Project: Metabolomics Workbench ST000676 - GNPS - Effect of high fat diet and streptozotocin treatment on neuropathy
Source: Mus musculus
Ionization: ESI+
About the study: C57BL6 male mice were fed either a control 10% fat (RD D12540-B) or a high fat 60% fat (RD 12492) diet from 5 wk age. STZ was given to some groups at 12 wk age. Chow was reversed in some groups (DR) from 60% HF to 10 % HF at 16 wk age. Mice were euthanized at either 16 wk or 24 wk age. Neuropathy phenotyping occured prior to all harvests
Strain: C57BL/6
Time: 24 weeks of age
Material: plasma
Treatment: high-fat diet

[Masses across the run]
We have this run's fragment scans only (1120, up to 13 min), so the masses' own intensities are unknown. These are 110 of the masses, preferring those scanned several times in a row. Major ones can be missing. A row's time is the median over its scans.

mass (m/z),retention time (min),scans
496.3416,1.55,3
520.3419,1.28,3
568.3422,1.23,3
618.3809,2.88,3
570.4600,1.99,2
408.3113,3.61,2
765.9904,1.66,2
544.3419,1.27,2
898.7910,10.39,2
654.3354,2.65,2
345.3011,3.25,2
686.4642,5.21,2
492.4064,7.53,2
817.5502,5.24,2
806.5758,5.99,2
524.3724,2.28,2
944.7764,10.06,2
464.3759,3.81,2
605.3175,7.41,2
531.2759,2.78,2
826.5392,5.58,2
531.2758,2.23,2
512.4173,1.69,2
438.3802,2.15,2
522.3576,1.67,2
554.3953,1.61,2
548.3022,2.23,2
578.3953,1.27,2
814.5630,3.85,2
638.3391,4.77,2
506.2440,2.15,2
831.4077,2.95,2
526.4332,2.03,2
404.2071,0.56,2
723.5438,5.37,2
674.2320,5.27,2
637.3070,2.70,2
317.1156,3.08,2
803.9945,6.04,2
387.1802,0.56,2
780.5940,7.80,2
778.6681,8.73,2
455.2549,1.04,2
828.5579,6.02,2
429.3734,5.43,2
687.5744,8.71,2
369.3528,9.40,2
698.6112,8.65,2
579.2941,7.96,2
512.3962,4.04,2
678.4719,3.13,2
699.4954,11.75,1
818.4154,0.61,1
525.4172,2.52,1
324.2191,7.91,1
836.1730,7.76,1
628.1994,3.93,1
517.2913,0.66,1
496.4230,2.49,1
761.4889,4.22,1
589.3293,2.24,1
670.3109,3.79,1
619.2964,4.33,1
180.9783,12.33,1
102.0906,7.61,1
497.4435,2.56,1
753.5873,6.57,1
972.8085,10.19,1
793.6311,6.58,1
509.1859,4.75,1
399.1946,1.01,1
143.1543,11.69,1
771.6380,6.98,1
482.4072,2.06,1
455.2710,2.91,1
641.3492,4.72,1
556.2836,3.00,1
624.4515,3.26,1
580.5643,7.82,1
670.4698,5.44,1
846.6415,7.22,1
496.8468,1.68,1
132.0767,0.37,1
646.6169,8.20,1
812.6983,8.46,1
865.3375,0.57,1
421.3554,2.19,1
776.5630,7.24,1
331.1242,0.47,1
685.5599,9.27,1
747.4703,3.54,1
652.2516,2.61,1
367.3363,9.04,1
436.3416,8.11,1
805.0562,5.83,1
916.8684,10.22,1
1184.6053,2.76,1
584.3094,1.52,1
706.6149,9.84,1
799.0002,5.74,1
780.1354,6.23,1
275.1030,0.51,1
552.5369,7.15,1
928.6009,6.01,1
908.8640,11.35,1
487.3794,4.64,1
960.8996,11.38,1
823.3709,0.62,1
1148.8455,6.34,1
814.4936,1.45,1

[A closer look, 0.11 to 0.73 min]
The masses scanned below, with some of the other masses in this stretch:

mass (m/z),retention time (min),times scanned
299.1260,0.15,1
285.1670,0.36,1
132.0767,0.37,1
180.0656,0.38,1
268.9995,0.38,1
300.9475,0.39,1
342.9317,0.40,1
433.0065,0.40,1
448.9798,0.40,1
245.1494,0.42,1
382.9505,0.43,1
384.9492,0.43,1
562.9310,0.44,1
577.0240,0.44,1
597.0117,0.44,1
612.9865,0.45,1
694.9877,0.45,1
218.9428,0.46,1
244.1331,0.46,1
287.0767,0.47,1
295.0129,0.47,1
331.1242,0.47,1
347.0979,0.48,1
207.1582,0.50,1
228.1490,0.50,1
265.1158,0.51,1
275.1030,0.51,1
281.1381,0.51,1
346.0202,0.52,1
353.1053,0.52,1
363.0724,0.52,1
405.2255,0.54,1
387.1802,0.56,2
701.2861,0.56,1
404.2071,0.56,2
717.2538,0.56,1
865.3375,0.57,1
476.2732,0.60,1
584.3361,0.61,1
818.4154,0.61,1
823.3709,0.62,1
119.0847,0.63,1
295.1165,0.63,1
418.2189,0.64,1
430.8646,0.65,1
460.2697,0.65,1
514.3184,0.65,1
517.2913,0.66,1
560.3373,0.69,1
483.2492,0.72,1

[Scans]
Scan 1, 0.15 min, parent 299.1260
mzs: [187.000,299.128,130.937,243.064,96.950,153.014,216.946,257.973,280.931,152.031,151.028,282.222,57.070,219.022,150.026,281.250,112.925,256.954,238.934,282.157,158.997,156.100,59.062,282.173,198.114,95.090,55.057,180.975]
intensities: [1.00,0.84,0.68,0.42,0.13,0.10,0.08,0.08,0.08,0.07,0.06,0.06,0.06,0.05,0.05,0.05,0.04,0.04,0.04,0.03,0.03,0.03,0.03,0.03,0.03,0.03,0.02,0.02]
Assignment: C12H28O2PS2+; most likely C12H27O2PS2 as [M+H]+. No structure assigned.
Candidates for C12H27O2PS2 [M+H]+, with the chance of each: 1-bis(butylsulfanyl)phosphoryloxybutane, CCCCOP(=O)(SCCCC)SCCCC (0.08) | CC(C)COP(=O)(SCC(C)C)SCC(C)C (0.08) | 2-bis(butan-2-ylsulfanyl)phosphoryloxybutane, CCC(C)OP(=O)(SC(C)CC)SC(C)CC (0.03) | other (0.81)
Assigned peaks: 299.128 = precursor | 243.064 = C8H20O2PS2+ (loss of C4H8) | 187.000 = C4H12O2PS2+ | 153.014 = C4H10O2PS+ | 130.937 = H4O2PS2+ | 96.950 = H2O2PS+

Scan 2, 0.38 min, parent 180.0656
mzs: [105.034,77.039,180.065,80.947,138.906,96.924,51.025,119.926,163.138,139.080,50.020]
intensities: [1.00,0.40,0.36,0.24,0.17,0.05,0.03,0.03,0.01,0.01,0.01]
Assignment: The ion is C9H10NO3+. Likely class: Benzene and substituted derivatives.
Assigned peaks: 180.065 = precursor | 105.034 = C7H5O+ (loss of C2H5NO2) | 77.039 = C6H5+

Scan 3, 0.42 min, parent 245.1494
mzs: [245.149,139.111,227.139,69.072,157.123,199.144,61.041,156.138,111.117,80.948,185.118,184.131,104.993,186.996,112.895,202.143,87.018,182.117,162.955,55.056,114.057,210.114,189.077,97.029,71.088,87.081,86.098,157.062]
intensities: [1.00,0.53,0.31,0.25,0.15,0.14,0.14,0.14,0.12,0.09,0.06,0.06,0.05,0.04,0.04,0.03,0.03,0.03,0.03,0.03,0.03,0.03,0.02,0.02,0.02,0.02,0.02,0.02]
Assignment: C11H21N2O4+; most likely C11H20N2O4 as [M+H]+. No structure assigned.
Candidates for C11H20N2O4 [M+H]+, with the chance of each: 2-(carbamoylcarbamoyl)-2-ethyl-3-methylhexanoic acid, CCCC(C)C(CC)(C(=O)O)C(=O)NC(N)=O (0.39) | other (0.61)
Assigned peaks: 245.149 = precursor | 227.139 = C11H19N2O3+ (loss of H2O) | 210.114 = C11H16NO3+ (loss of H2O + NH3) | 202.143 = C10H20NO3+ (loss of HNCO) | 199.144 = C10H19N2O2+ (loss of CH2O2) | 185.118 = C10H17O3+ (loss of CH4N2O) | 182.117 = C10H16NO2+ (loss of CH5NO2) | 157.123 = C9H17O2+ (loss of C2H4N2O2) | 156.138 = C9H18NO+ (loss of C2H3NO3) | 139.111 = C9H15O+ | 111.117 = C8H15+ | 97.029 = C5H5O2+ | 87.081 = C5H11O+ | 87.018 = C2H3N2O2+ | 86.098 = C5H12N+

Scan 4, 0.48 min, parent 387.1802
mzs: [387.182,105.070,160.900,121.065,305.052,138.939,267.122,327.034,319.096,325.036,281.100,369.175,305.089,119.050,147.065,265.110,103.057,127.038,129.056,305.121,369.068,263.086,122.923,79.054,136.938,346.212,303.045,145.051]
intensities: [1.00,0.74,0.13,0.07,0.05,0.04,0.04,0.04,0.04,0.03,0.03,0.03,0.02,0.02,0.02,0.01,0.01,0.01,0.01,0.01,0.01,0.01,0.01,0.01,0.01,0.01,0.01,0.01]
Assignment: [M+H]+ of C22H26O6; best candidate, uncertain: Cc1ccc(C2OC3COC(c4ccc(C)cc4)OC3C(C(O)CO)O2)cc1. A better scan would help confirm this.
Candidates for C22H26O6 [M+H]+, with the chance of each: Cc1ccc(C2OC3COC(c4ccc(C)cc4)OC3C(C(O)CO)O2)cc1 (0.56) | Cc1ccc(COC2OC3COC(c4ccc(C)cc4)OC3C(O)C2O)cc1 (0.04) | other (0.40)
Assigned peaks: 387.182 = precursor | 267.122 = C14H19O5+ | 121.065 = C8H9O+ | 105.070 = C8H9+

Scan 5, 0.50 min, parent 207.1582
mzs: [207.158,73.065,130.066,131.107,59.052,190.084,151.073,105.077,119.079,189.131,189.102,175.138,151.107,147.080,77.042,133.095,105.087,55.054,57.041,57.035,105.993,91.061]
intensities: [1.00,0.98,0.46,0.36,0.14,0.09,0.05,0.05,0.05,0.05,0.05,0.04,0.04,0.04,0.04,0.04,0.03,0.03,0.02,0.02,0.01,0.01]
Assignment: C10H23O4+; most likely C10H22O4 as [M+H]+. No structure assigned. A better scan would help confirm this.
Candidates for C10H22O4 [M+H]+, with the chance of each: COCC(C)OCC(C)OCC(C)O (0.39) | 2-[2-(2-methoxypropoxy)propoxy]propan-1-ol, COC(C)COC(C)COC(C)CO (0.04) | other (0.57)
Assigned peaks: 207.158 = precursor | 131.107 = C7H15O2+ (loss of C3H8O2) | 73.065 = C4H9O+

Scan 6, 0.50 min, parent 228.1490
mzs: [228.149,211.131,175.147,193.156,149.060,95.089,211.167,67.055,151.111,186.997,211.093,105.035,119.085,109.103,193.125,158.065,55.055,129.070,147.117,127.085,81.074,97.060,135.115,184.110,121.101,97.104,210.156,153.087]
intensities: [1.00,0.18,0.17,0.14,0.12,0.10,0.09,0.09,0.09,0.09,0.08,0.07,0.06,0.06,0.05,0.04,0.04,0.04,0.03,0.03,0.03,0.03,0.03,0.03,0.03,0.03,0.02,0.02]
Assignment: Best ion formula, uncertain: C14H18N3+. The call may need more than this one scan.

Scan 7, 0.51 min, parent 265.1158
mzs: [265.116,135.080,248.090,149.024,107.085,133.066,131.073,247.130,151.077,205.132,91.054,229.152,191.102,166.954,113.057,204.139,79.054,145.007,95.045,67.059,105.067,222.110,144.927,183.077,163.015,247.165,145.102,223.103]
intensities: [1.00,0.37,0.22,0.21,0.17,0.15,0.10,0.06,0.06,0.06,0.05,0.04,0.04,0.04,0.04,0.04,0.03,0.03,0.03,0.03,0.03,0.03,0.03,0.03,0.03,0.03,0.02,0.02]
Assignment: Best ion formula, uncertain: C11H18N2NaO4+. Another ion of the same compound would help confirm this.
Assigned peaks: 265.116 = precursor | 248.090 = C11H15NNaO4+ (loss of NH3) | 222.110 = C10H17NNaO3+ (loss of HNCO) | 191.102 = C7H15N2O4+ (loss of C4H3Na) | 149.024 = C8H5O3+ | 145.102 = C11H13+ | 135.080 = C9H11O+ | 133.066 = C9H9O+ | 113.057 = C4H10NaO2+ | 107.085 = C8H11+ | 91.054 = C7H7+ | 79.054 = C6H7+

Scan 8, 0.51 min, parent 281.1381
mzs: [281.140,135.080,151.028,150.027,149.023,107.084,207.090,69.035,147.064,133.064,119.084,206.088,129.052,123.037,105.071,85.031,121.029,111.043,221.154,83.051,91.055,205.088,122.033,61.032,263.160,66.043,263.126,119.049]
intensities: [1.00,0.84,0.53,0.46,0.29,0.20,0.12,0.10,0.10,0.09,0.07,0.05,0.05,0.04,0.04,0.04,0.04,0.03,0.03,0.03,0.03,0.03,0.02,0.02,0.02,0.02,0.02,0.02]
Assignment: C15H21O5+; most likely C15H20O5 as [M+H]+. No structure assigned.
Assigned peaks: 281.140 = precursor | 149.023 = C8H5O3+ | 147.064 = C6H11O4+ | 135.080 = C9H11O+ | 133.064 = C9H9O+ | 121.029 = C7H5O2+ | 119.084 = C9H11+ | 111.043 = C6H7O2+ | 107.084 = C8H11+ | 105.071 = C8H9+ | 69.035 = C4H5O+

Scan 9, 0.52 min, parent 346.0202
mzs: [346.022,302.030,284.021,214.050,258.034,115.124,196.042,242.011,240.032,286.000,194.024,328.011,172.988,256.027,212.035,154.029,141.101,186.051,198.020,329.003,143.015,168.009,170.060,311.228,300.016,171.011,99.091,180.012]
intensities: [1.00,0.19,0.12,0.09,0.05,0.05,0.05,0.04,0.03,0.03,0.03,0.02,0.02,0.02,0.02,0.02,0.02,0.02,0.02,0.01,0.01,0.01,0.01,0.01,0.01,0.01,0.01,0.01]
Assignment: Likely metal adduct ion.

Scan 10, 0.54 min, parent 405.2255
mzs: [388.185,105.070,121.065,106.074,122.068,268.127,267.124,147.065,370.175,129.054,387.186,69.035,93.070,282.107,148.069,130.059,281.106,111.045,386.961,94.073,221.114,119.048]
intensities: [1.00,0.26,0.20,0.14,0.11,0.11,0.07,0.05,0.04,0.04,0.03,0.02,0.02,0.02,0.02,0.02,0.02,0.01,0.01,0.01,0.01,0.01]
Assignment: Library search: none. Tentative formulas, best first: C18H33N2O8+ 0.18. Low-mass fragments fit 105.070 C8H9+.

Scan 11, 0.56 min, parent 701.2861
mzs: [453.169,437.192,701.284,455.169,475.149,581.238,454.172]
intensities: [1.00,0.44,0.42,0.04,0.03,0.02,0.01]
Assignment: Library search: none. Formula: undetermined.

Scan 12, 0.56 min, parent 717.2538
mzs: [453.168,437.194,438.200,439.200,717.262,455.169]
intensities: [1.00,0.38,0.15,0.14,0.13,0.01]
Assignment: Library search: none. Tentative formulas, best first: C39H41O13+ 0.08.

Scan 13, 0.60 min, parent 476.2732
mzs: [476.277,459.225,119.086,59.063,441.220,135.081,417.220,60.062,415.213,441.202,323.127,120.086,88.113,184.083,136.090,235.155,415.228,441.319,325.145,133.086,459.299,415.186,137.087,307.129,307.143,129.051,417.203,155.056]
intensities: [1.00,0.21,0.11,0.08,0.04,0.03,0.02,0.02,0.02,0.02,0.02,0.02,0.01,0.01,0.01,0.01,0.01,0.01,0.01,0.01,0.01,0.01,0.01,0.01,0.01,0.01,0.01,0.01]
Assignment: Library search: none. Formula: undetermined. Low-mass fragments fit 119.086 C9H11+, 88.113 C5H14N+.

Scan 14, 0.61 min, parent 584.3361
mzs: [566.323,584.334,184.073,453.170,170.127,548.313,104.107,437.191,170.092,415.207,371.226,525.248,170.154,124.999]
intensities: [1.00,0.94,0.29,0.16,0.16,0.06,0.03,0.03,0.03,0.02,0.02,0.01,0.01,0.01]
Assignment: Tentatively the lipid LPC 22:6;O (C30H50NO8P, [M+H]+).
Assigned peaks: 584.334 = precursor | 566.323 = C30H49NO7P+ (loss of H2O) | 548.313 = C30H47NO6P+ (loss of 2 H2O) | 184.073 = C5H15NO4P+

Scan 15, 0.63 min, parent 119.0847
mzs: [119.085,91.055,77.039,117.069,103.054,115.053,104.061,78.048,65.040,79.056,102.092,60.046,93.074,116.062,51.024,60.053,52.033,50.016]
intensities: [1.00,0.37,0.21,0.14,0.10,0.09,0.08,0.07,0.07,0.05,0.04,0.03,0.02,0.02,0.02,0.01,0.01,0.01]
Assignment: The ion is C9H11+.
Assigned peaks: 119.085 = precursor | 103.054 = C8H7+ (loss of CH4) | 91.055 = C7H7+ (loss of C2H4) | 77.039 = C6H5+ (loss of C3H6)

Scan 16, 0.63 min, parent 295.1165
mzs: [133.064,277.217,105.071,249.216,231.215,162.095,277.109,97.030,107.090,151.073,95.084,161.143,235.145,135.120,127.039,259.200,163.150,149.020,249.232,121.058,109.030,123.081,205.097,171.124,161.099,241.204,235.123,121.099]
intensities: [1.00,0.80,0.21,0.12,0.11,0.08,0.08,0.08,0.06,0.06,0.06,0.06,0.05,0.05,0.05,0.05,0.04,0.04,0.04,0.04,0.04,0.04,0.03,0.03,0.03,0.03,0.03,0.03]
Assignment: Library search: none. Formula: undetermined. Mass differences fit C6H10O5 to 133.064. Low-mass fragments fit 105.071 C8H9+, 97.030 C5H5O2+.

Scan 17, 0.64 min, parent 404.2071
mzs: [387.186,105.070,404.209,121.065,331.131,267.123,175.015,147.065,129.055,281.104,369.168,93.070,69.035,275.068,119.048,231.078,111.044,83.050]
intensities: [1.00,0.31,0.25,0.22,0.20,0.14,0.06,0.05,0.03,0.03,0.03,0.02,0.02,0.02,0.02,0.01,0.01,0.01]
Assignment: Appears at about the same time as scan 4, and together they fit one molecule, C22H26O6, as [M+H]+ there and [M+NH4]+ here. The ion is then C22H30NO6+.

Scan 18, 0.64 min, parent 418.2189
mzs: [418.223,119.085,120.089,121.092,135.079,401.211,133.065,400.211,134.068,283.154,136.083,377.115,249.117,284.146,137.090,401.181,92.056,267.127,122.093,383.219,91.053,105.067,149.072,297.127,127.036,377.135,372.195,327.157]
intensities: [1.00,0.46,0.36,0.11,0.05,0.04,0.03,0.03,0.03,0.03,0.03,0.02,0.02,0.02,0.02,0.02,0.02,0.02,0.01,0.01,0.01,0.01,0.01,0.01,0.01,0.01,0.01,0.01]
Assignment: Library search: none. Tentative formulas, best first: C18H32N3O8+ 0.30.

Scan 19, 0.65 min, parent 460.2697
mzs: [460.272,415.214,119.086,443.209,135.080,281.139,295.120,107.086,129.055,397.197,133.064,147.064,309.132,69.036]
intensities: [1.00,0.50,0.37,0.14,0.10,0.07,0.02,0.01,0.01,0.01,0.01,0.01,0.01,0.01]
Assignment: Best ion formula, uncertain: C26H38NO6+.
Assigned peaks: 460.272 = precursor | 415.214 = C24H31O6+ (loss of C2H7N) | 281.139 = C15H21O5+ | 135.080 = C9H11O+ | 119.086 = C9H11+

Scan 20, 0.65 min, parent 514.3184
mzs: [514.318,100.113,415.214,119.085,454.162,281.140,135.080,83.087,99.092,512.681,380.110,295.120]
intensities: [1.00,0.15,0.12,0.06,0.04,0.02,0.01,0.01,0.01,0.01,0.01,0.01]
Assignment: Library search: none. Tentative formulas, best first: C30H44NO6+ 0.42. Low-mass fragments fit 100.113 C6H14N+, 99.092 C5H11N2+, 83.087 C6H11+.

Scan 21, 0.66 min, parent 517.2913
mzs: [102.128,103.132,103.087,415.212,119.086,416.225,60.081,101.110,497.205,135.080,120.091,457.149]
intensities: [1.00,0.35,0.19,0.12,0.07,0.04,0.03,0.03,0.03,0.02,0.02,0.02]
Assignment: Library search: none. Formula: undetermined. Low-mass fragments fit 119.086 C9H11+, 103.087 C4H11N2O+, 102.128 C6H16N+.

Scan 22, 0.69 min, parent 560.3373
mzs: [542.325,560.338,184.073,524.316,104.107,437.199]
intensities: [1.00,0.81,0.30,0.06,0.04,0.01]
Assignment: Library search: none. Tentative formulas, best first: C28H51NO8P+ 0.58; C35H46NO5+ 0.30. If right, neutral C28H50NO8P, [M+H]+. If C28H51NO8P+: peaks explained: 542.325 C28H49NO7P+, 524.316 C28H47NO6P+, 184.073 C5H15NO4P+, 104.107 C5H14NO+. Mass differences fit H2O to 542.325.

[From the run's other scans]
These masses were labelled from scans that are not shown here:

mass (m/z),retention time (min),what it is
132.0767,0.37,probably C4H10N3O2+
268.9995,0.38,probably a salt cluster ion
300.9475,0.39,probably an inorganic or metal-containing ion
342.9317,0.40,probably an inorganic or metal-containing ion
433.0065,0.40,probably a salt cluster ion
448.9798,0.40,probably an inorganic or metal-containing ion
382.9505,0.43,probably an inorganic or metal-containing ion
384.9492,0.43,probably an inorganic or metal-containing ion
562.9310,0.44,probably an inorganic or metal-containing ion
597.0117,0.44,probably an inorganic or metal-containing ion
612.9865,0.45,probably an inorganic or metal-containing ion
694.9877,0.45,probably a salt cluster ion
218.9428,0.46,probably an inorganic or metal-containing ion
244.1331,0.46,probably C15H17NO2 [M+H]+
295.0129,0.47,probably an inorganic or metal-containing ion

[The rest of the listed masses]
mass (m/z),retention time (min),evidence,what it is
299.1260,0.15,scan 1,probably C12H27O2PS2 [M+H]+
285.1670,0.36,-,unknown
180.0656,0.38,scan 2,C9H10NO3+
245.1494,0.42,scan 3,probably C11H20N2O4 [M+H]+
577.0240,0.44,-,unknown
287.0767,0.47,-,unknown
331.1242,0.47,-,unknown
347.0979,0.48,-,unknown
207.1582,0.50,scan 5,probably C10H22O4 [M+H]+
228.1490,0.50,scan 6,tentatively C14H18N3+
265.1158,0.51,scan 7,tentatively C11H18N2NaO4+
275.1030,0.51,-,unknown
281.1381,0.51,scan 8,probably C15H20O5 [M+H]+
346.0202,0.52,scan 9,probably a metal adduct ion
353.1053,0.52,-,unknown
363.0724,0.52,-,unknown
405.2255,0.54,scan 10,unknown
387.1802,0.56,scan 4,"tentatively Cc1ccc(C2OC3COC(c4ccc(C)cc4)OC3C(C(O)CO)O2)cc1, C22H26O6 [M+H]+"
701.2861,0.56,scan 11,unknown
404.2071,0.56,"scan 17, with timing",probably [M+NH4]+ of the molecule that gives 387.1802 (C22H26O6)
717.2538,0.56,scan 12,unknown
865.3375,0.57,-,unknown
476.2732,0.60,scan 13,unknown
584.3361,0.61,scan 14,"tentatively LPC 22:6;O, C30H50NO8P [M+H]+"
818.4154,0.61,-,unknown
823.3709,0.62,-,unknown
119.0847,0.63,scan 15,C9H11+
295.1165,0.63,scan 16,unknown
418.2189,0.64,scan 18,unknown
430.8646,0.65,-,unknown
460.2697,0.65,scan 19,tentatively C26H38NO6+
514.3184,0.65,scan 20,unknown
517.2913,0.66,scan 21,unknown
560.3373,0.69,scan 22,unknown
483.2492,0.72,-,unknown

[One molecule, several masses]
- At 0.56 min, 2 masses probably come from one molecule, tentatively Cc1ccc(C2OC3COC(c4ccc(C)cc4)OC3C(C(O)CO)O2)cc1 (C22H26O6): 387.1802 [M+H]+ and 404.2071 [M+NH4]+.